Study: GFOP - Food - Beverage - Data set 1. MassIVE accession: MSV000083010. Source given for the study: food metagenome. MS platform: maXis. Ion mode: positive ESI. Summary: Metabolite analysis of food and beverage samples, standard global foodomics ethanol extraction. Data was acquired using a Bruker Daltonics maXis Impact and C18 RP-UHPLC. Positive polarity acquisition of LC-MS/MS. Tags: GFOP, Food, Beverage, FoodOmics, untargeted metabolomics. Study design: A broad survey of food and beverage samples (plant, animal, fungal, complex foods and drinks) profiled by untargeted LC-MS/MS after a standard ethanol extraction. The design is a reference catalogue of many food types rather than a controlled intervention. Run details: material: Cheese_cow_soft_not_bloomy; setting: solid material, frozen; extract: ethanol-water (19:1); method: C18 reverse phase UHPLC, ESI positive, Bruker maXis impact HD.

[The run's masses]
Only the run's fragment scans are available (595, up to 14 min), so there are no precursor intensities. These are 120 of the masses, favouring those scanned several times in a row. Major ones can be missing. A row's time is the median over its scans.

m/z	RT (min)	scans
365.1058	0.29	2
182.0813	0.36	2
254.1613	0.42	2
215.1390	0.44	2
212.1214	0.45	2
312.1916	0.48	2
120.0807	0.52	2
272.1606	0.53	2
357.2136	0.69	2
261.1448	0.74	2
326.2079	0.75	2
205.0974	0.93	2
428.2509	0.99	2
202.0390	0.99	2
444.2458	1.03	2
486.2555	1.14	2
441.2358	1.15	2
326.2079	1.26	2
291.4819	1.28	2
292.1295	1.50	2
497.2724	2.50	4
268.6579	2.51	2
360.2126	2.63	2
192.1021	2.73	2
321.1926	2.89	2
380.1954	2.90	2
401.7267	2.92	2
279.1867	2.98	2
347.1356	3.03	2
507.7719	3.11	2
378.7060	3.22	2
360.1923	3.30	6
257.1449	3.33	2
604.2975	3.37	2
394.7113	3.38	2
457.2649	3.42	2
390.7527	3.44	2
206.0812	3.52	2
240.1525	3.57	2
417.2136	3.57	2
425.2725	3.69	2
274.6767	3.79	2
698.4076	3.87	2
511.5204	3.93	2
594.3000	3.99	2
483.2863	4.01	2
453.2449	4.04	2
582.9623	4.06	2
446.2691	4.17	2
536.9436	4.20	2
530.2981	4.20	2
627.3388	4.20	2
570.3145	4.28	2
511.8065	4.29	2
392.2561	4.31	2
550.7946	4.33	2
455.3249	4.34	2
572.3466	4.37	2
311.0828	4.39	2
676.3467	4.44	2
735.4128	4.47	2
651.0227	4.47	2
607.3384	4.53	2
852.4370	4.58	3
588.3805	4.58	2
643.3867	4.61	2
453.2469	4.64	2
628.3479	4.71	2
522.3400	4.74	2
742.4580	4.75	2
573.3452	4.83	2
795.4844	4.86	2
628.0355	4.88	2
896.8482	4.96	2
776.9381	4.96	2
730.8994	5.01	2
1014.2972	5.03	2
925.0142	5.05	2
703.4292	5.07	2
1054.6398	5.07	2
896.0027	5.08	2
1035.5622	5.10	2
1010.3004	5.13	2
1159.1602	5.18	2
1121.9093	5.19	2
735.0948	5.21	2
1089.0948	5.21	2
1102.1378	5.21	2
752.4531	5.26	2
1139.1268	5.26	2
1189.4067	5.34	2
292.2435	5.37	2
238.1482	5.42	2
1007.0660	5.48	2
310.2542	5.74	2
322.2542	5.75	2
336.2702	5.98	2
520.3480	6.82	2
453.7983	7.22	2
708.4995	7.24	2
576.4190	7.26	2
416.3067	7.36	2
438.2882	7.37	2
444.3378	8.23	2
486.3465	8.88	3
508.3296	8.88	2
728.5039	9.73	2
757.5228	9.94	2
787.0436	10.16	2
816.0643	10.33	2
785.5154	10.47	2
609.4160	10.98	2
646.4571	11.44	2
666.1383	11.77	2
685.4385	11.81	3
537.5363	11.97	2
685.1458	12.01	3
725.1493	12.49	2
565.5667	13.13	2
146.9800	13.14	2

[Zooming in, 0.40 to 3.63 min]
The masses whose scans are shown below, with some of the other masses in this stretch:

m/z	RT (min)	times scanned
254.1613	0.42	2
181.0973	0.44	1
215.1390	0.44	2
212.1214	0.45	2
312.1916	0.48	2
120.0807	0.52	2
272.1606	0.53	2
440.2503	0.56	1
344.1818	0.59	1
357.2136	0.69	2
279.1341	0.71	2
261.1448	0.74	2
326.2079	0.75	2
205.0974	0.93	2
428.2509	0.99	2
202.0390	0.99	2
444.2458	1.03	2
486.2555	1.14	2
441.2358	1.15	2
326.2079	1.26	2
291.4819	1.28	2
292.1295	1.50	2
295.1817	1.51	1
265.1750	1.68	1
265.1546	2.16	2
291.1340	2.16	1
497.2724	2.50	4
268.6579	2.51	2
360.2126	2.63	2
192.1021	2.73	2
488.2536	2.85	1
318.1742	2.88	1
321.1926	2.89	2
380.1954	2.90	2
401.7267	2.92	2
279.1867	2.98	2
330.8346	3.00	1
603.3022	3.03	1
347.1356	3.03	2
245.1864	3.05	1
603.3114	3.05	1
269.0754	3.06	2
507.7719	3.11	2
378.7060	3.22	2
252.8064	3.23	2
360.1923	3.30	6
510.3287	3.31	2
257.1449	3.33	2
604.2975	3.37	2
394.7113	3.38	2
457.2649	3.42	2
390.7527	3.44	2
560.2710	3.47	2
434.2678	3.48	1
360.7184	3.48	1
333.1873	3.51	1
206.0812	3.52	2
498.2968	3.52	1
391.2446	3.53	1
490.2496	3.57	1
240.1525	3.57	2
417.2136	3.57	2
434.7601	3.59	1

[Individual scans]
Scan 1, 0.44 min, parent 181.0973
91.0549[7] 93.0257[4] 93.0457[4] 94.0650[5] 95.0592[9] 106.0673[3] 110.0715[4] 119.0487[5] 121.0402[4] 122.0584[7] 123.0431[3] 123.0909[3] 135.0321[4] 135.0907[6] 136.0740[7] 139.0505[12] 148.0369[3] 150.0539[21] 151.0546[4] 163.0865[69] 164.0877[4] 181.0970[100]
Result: Ion formula C9H13N2O2+; adduct and structure open. A better scan would help confirm this. (p = 0.98).
Peaks: 91.0549: C7H7+ | 93.0457: C5H5N2+ | 94.0650: C6H8N+ | 119.0487: C8H7O+ | 121.0402: C6H5N2O+ | 123.0431: C7H7O2+ | 123.0909: C7H11N2+ | 135.0907: C8H11N2+ | 139.0505: C6H7N2O2+ | 163.0865: C9H11N2O+ | 181.0970: C9H13N2O2+ (precursor)

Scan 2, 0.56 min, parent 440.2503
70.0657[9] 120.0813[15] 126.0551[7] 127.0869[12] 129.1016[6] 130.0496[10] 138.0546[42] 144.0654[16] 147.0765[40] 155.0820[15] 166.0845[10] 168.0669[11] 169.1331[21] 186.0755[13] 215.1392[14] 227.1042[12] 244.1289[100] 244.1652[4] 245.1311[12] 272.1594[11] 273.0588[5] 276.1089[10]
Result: Ion C20H34N5O6+, likely [M+H]+ of C20H33N5O6; structure open. A better scan would help confirm this. (p = 0.93).
Peaks: 70.0657: C4H8N+ | 120.0813: C8H10N+ | 126.0551: C6H8NO2+ | 127.0869: C6H11N2O+ | 129.1016: C6H13N2O+ | 130.0496: C5H8NO3+ | 138.0546: C7H8NO2+ | 144.0654: C6H10NO3+ | 147.0765: C5H11N2O3+ | 155.0820: C7H11N2O2+ | 169.1331: C9H17N2O+ | 186.0755: C8H12NO4+ | 215.1392: C10H19N2O3+ | 244.1289: C10H18N3O4+ | 244.1652: C11H22N3O3+ | 272.1594: C12H22N3O4+
Possible structures for C20H33N5O6 [M+H]+ (probability): CC(C)C(NC(=O)C1CCCN1)C(=O)N1CCCC1C(=O)NC(CCC(N)=O)C(=O)O (in silico) (0.21) | not listed (0.79)

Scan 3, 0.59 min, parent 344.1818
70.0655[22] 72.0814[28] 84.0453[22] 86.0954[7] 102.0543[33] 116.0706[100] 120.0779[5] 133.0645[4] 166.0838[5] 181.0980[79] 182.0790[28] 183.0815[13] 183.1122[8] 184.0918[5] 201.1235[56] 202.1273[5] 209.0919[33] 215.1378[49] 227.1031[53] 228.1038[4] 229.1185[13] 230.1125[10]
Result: Tentatively Glu-Val-Pro, CC(C)C(NC(=O)C(N)CCC(=O)O)C(=O)N1CCCC1C(=O)O or a related isomer (C15H25N3O6, [M+H]+). (p = 0.55). Likely class: Carboxylic acids and derivatives.
Peaks: 70.0655: C4H8N+ | 72.0814: C4H10N+ | 84.0453: C4H6NO+ | 102.0543: C4H8NO2+ | 116.0706: C5H10NO2+ | 133.0645: C9H9O+ | 181.0980: C9H13N2O2+ | 183.1122: C9H15N2O2+ | 184.0918: C4H14N3O5+ | 201.1235: C9H17N2O3+ | 209.0919: C10H13N2O3+ | 227.1031: C10H15N2O4+ | 229.1185: C10H17N2O4+ | 230.1125: C9H16N3O4+

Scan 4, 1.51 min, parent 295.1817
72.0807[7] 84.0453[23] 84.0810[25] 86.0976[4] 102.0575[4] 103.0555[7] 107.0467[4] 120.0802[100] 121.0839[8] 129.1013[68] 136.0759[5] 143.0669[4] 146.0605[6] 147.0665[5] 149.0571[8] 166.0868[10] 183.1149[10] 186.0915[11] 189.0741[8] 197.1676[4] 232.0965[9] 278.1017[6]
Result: Low-mass fragments fit 136.0759 C8H10NO+, 120.0802 C8H10N+, 84.0810 C5H10N+, 72.0807 C4H10N+. Formula: undetermined. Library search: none.

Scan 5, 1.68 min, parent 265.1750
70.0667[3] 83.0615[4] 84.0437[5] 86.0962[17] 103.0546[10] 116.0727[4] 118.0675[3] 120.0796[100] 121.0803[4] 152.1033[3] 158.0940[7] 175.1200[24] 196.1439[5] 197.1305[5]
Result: Low-mass fragments fit 103.0546 C8H7+, 86.0962 C5H12N+. Formula: undetermined. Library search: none.

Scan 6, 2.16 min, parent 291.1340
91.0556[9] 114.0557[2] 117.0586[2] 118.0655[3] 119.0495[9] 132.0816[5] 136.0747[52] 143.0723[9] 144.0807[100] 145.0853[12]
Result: Ion C15H19N2O4+, likely [M+H]+ of C15H18N2O4; structure open. (p = 0.72).
Peaks: 119.0495: C8H7O+ | 132.0816: C9H10N+ | 136.0747: C8H10NO+ | 144.0807: C10H10N+

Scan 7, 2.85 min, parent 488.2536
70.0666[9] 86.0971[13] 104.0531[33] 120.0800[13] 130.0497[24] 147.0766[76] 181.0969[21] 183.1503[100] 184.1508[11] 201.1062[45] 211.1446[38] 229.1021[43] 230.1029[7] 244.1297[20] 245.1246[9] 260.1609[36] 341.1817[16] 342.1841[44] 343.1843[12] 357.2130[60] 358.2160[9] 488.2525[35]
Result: Ion C21H38N5O6S+, likely [M+H]+ of C21H37N5O6S; structure open. (p = 0.99).
Peaks: 86.0971: C5H12N+ | 104.0531: C4H10NS+ | 120.0800: C8H10N+ | 130.0497: C5H8NO3+ | 147.0766: C5H11N2O3+ | 181.0969: C9H13N2O2+ | 201.1062: C9H17N2OS+ | 211.1446: C11H19N2O2+ | 229.1021: C18H13+ | 244.1297: C10H18N3O4+ | 245.1246: C9H17N4O4+ | 260.1609: C11H22N3O4+ | 341.1817: C15H25N4O5+ | 342.1841: C16H28N3O3S+ | 343.1843: C20H27N2OS+ | 357.2130: C16H29N4O5+ | 488.2525: C21H38N5O6S+ (precursor)
Possible structures for C21H37N5O6S [M+H]+ (probability): CSCCC(N)C(=O)N1CCCC1C(=O)NC(CC(C)C)C(=O)NC(CCC(N)=O)C(=O)O (in silico) (0.11) | CCC(C)C(NC(=O)C1CCCN1C(=O)C(N)CCSC)C(=O)NC(CCC(N)=O)C(=O)O (in silico) (0.06) | not listed (0.83)

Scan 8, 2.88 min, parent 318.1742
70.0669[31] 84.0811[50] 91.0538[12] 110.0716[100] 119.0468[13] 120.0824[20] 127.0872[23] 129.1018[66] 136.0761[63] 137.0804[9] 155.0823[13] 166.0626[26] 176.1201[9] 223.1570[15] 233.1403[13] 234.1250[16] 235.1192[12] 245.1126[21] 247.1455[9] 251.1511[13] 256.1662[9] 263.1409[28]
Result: Low-mass fragments fit 91.0538 C7H7+, 84.0811 C5H10N+. Formula: undetermined. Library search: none.

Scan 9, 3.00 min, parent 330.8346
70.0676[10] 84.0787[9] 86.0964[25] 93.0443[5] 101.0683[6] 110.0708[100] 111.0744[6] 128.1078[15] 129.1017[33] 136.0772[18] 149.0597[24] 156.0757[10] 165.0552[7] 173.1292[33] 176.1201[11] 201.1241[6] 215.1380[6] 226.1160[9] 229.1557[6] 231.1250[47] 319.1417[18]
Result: Low-mass fragments fit 110.0708 C5H8N3+, 93.0443 C5H5N2+, 86.0964 C5H12N+. Formula: undetermined. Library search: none.

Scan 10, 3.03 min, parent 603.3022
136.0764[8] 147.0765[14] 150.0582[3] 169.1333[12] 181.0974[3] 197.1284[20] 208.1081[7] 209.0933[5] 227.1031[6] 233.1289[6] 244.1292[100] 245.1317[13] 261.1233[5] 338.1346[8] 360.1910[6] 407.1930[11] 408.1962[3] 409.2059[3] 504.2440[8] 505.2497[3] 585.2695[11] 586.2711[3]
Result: Low-mass fragments fit 147.0765 C5H11N2O3+, 136.0764 C8H10NO+. Formula: undetermined. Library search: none.

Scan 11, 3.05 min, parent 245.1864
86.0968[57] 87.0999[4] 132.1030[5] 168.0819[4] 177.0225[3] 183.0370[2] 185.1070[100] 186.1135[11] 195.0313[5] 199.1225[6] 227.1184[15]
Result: Tentative composition C12H25N2O3+. Much of the strong signal is not assigned to this ion.

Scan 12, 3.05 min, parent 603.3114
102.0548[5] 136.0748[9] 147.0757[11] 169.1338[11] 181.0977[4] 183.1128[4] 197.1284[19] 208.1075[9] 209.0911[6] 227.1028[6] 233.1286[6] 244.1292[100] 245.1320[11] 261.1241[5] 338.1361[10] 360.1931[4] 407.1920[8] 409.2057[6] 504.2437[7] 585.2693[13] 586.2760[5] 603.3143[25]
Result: [M+H]+ of C29H42N6O8; probably CC(C)C(N)C(=O)N1CCCC1C(=O)NC(Cc1ccc(O)cc1)C(=O)N1CCCC1C(=O)NC(CCC(N)=O)C(=O)O or a near isomer. (p = 0.75). Likely class: Polypeptides.
Peaks: 102.0548: C4H8NO2+ | 147.0757: C5H11N2O3+ | 169.1338: C9H17N2O+ | 197.1284: C10H17N2O2+ | 208.1075: C10H14N3O2+ | 227.1028: C10H15N2O4+ | 233.1286: C13H17N2O2+ | 244.1292: C10H18N3O4+ | 261.1241: C14H17N2O3+ | 407.1920: C19H27N4O6+ | 409.2057: C14H29N6O8+ | 504.2437: C24H34N5O7+ | 603.3143: C29H43N6O8+ (precursor)

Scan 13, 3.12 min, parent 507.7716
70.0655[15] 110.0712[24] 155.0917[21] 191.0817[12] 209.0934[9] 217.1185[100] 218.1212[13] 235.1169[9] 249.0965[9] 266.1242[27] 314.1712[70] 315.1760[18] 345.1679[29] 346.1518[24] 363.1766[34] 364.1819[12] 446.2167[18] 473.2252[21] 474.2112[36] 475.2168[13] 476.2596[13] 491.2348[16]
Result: Low-mass fragments fit 110.0712 C5H8N3+, 70.0655 C4H8N+. Formula: undetermined. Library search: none.

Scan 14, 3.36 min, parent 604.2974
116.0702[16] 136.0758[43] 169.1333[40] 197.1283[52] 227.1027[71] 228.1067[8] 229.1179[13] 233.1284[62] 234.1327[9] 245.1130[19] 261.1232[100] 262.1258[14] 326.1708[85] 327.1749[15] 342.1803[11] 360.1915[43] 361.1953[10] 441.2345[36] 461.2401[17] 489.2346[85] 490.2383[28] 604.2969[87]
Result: [M+H]+ of C29H41N5O9; probably beta-casochemotide-1, CC(C)C(NC(=O)C1CCCN1C(=O)C(N)Cc1ccc(O)cc1)C(=O)NC(CCC(=O)O)C(=O)N1CCCC1C(=O)O or a near isomer. (p = 0.74). Likely class: Polypeptides.
Peaks: 116.0702: C5H10NO2+ | 136.0758: C8H10NO+ | 169.1333: C9H17N2O+ | 197.1283: C10H17N2O2+ | 227.1027: C10H15N2O4+ | 229.1179: C10H17N2O4+ | 233.1284: C13H17N2O2+ | 245.1130: C10H17N2O5+ | 261.1232: C14H17N2O3+ | 326.1708: C15H24N3O5+ | 342.1803: C19H24N3O3+ | 360.1915: C19H26N3O4+ | 441.2345: C20H33N4O7+ | 461.2401: C23H33N4O6+ | 489.2346: C24H33N4O7+ | 604.2969: C29H42N5O9+ (precursor)

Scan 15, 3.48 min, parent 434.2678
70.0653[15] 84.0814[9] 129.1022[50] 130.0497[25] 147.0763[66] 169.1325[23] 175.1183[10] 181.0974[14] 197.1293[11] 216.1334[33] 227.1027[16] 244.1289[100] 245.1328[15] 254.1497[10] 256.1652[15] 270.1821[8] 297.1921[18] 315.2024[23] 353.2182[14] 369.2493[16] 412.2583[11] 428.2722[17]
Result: Low-mass fragments fit 147.0763 C5H11N2O3+, 130.0497 C5H8NO3+, 129.1022 C6H13N2O+, 84.0814 C5H10N+, 70.0653 C4H8N+. Formula: undetermined. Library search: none.

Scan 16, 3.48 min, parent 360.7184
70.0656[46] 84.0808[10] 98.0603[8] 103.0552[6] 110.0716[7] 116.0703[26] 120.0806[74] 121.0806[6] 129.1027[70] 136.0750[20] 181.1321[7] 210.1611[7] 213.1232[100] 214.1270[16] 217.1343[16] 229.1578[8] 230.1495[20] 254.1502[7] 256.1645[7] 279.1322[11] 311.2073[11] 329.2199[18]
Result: Low-mass fragments fit 129.1027 C6H13N2O+, 120.0806 C8H10N+, 116.0703 C5H10NO2+, 98.0603 C5H8NO+, 84.0808 C5H10N+, 70.0656 C4H8N+. Formula: undetermined. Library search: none.

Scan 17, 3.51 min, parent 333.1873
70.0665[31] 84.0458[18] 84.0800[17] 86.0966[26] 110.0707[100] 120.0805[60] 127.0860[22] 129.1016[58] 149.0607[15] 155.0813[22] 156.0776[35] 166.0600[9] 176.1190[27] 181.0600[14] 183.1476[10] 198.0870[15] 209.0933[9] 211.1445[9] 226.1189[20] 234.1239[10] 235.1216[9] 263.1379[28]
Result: Low-mass fragments fit 120.0805 C8H10N+, 110.0707 C5H8N3+, 86.0966 C5H12N+, 84.0800 C5H10N+. Formula: undetermined. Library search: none.

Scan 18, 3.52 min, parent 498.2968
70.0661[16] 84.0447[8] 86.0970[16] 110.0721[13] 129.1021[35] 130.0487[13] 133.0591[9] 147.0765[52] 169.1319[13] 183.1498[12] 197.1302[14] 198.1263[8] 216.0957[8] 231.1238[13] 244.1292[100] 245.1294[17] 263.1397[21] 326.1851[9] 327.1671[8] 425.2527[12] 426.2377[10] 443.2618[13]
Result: Low-mass fragments fit 147.0765 C5H11N2O3+, 129.1021 C6H13N2O+, 86.0970 C5H12N+, 84.0447 C4H6NO+. Formula: undetermined. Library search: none.

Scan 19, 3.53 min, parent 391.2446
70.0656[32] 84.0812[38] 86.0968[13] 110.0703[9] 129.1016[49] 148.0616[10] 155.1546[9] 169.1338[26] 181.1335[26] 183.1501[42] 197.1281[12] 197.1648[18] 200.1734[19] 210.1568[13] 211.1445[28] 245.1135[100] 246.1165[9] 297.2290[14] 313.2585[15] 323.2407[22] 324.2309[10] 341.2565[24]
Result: Low-mass fragments fit 169.1338 C9H17N2O+, 155.1546 C9H19N2+, 148.0616 C6H6N5+, 86.0968 C5H12N+, 84.0812 C5H10N+, 70.0656 C4H8N+. Formula: undetermined. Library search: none.

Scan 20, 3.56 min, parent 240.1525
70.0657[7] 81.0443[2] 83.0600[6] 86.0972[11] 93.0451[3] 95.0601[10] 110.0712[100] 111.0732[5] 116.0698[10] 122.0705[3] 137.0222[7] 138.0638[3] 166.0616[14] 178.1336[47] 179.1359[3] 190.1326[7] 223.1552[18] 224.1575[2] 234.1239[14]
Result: Low-mass fragments fit 110.0712 C5H8N3+, 95.0601 C5H7N2+, 86.0972 C5H12N+, 83.0600 C4H7N2+, 70.0657 C4H8N+. Tentative formulas, best first: C12H22N3S+, score 0.11. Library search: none.

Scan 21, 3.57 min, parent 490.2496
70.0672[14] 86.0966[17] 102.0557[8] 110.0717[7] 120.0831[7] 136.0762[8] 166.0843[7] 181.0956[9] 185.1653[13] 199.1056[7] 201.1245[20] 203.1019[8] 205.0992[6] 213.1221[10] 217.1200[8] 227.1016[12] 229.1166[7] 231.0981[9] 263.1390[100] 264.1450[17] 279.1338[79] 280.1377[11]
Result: Low-mass fragments fit 136.0762 C8H10NO+, 102.0557 C4H8NO2+, 86.0966 C5H12N+. Formula: undetermined. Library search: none.

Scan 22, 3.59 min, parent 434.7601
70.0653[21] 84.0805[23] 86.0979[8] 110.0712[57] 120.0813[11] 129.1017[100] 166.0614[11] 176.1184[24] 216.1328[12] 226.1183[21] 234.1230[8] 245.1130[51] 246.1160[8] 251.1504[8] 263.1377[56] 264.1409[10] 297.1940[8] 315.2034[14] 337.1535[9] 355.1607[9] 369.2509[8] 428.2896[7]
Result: Low-mass fragments fit 120.0813 C8H10N+, 110.0712 C5H8N3+, 84.0805 C5H10N+, 70.0653 C4H8N+. Formula: undetermined. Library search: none.

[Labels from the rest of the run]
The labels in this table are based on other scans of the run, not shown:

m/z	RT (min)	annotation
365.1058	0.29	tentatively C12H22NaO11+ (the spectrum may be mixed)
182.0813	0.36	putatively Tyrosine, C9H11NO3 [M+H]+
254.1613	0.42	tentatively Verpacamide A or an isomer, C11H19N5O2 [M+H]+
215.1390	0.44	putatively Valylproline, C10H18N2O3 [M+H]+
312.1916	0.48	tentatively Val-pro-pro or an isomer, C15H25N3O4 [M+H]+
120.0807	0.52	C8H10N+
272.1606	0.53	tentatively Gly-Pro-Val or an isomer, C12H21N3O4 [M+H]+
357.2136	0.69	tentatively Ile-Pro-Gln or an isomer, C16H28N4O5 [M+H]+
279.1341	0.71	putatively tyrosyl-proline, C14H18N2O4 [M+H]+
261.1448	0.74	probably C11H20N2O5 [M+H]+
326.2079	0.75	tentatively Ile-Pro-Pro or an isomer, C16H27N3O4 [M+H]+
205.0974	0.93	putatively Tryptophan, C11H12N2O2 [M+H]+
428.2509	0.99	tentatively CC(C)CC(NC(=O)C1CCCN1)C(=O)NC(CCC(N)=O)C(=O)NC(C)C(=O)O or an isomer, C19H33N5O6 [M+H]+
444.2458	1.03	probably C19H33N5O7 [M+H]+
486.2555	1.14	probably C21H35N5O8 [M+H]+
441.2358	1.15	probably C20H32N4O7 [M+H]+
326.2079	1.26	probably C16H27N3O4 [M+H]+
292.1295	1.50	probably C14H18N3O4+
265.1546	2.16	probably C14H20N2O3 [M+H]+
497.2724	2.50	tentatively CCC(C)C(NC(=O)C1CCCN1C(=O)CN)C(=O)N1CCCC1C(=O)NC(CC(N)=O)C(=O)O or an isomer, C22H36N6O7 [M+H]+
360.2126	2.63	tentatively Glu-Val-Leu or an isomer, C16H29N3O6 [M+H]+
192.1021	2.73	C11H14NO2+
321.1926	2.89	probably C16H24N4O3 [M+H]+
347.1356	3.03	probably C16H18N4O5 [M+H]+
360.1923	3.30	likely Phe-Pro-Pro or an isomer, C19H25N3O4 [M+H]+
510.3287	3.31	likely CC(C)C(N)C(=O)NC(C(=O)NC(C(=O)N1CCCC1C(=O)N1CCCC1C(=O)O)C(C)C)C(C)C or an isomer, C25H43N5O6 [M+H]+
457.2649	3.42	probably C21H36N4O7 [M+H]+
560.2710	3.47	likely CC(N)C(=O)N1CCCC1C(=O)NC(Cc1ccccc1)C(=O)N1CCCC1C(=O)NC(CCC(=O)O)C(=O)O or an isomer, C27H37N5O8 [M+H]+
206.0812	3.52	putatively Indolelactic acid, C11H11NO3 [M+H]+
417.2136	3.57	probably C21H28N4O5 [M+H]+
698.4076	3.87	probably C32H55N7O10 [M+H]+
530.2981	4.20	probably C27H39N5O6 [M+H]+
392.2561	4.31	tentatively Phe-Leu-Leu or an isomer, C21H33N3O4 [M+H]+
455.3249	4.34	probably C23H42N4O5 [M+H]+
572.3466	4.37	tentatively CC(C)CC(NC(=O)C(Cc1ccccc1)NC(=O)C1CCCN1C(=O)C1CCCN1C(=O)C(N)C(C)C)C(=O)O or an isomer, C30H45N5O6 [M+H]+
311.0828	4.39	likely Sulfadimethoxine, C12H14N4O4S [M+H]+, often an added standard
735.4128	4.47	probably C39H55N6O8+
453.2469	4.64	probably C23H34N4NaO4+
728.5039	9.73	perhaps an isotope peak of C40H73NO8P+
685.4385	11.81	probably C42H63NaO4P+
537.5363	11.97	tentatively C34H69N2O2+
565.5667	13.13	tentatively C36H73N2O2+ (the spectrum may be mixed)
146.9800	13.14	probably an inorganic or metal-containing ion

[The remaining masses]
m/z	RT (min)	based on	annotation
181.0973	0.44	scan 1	probably C9H13N2O2+
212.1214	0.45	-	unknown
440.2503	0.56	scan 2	probably C20H33N5O6 [M+H]+
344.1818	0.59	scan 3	tentatively Glu-Val-Pro or an isomer, C15H25N3O6 [M+H]+
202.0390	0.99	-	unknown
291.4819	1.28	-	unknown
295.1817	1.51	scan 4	unknown
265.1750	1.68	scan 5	unknown
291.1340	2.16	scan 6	probably C15H18N2O4 [M+H]+
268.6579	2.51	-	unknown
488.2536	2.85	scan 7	probably C21H37N5O6S [M+H]+
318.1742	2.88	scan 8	unknown
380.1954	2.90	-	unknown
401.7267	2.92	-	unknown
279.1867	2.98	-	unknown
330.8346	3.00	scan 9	unknown
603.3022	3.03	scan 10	unknown
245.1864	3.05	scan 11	tentatively C12H25N2O3+ (the spectrum may be mixed)
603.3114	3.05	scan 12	likely CC(C)C(N)C(=O)N1CCCC1C(=O)NC(Cc1ccc(O)cc1)C(=O)N1CCCC1C(=O)NC(CCC(N)=O)C(=O)O or an isomer, C29H42N6O8 [M+H]+
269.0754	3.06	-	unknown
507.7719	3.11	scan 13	unknown
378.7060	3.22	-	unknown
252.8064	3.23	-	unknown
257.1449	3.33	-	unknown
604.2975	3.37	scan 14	likely beta-casochemotide-1 or an isomer, C29H41N5O9 [M+H]+
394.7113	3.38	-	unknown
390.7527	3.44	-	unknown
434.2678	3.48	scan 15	unknown
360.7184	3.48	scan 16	unknown
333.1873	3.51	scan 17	unknown
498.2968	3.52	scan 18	unknown
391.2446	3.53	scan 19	unknown
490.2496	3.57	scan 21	unknown
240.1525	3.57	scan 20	unknown
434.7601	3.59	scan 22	unknown
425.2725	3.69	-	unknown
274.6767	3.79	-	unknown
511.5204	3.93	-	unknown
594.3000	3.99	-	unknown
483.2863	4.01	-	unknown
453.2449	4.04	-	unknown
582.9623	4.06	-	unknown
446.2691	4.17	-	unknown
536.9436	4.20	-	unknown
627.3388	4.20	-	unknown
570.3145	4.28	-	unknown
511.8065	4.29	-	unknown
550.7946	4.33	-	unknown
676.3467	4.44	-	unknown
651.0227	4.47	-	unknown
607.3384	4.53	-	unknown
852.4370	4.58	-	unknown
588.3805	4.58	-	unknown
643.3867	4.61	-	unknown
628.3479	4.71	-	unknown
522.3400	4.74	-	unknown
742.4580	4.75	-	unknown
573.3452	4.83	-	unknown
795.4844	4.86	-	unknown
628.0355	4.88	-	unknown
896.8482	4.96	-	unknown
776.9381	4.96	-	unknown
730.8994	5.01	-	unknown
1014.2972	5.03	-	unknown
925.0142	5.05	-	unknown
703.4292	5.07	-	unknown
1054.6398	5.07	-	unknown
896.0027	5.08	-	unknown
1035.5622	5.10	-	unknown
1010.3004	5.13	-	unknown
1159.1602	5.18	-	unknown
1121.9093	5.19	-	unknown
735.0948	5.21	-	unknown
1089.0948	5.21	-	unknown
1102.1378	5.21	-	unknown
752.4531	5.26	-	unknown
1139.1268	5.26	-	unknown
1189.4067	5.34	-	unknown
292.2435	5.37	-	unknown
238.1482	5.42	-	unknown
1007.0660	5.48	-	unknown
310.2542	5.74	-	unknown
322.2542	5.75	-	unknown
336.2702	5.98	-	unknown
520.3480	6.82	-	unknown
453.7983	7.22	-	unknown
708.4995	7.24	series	likely a PEG-type polymer or detergent, in a series with steps of C2H4O
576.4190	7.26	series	likely a PEG-type polymer or detergent, in a series with steps of C2H4O
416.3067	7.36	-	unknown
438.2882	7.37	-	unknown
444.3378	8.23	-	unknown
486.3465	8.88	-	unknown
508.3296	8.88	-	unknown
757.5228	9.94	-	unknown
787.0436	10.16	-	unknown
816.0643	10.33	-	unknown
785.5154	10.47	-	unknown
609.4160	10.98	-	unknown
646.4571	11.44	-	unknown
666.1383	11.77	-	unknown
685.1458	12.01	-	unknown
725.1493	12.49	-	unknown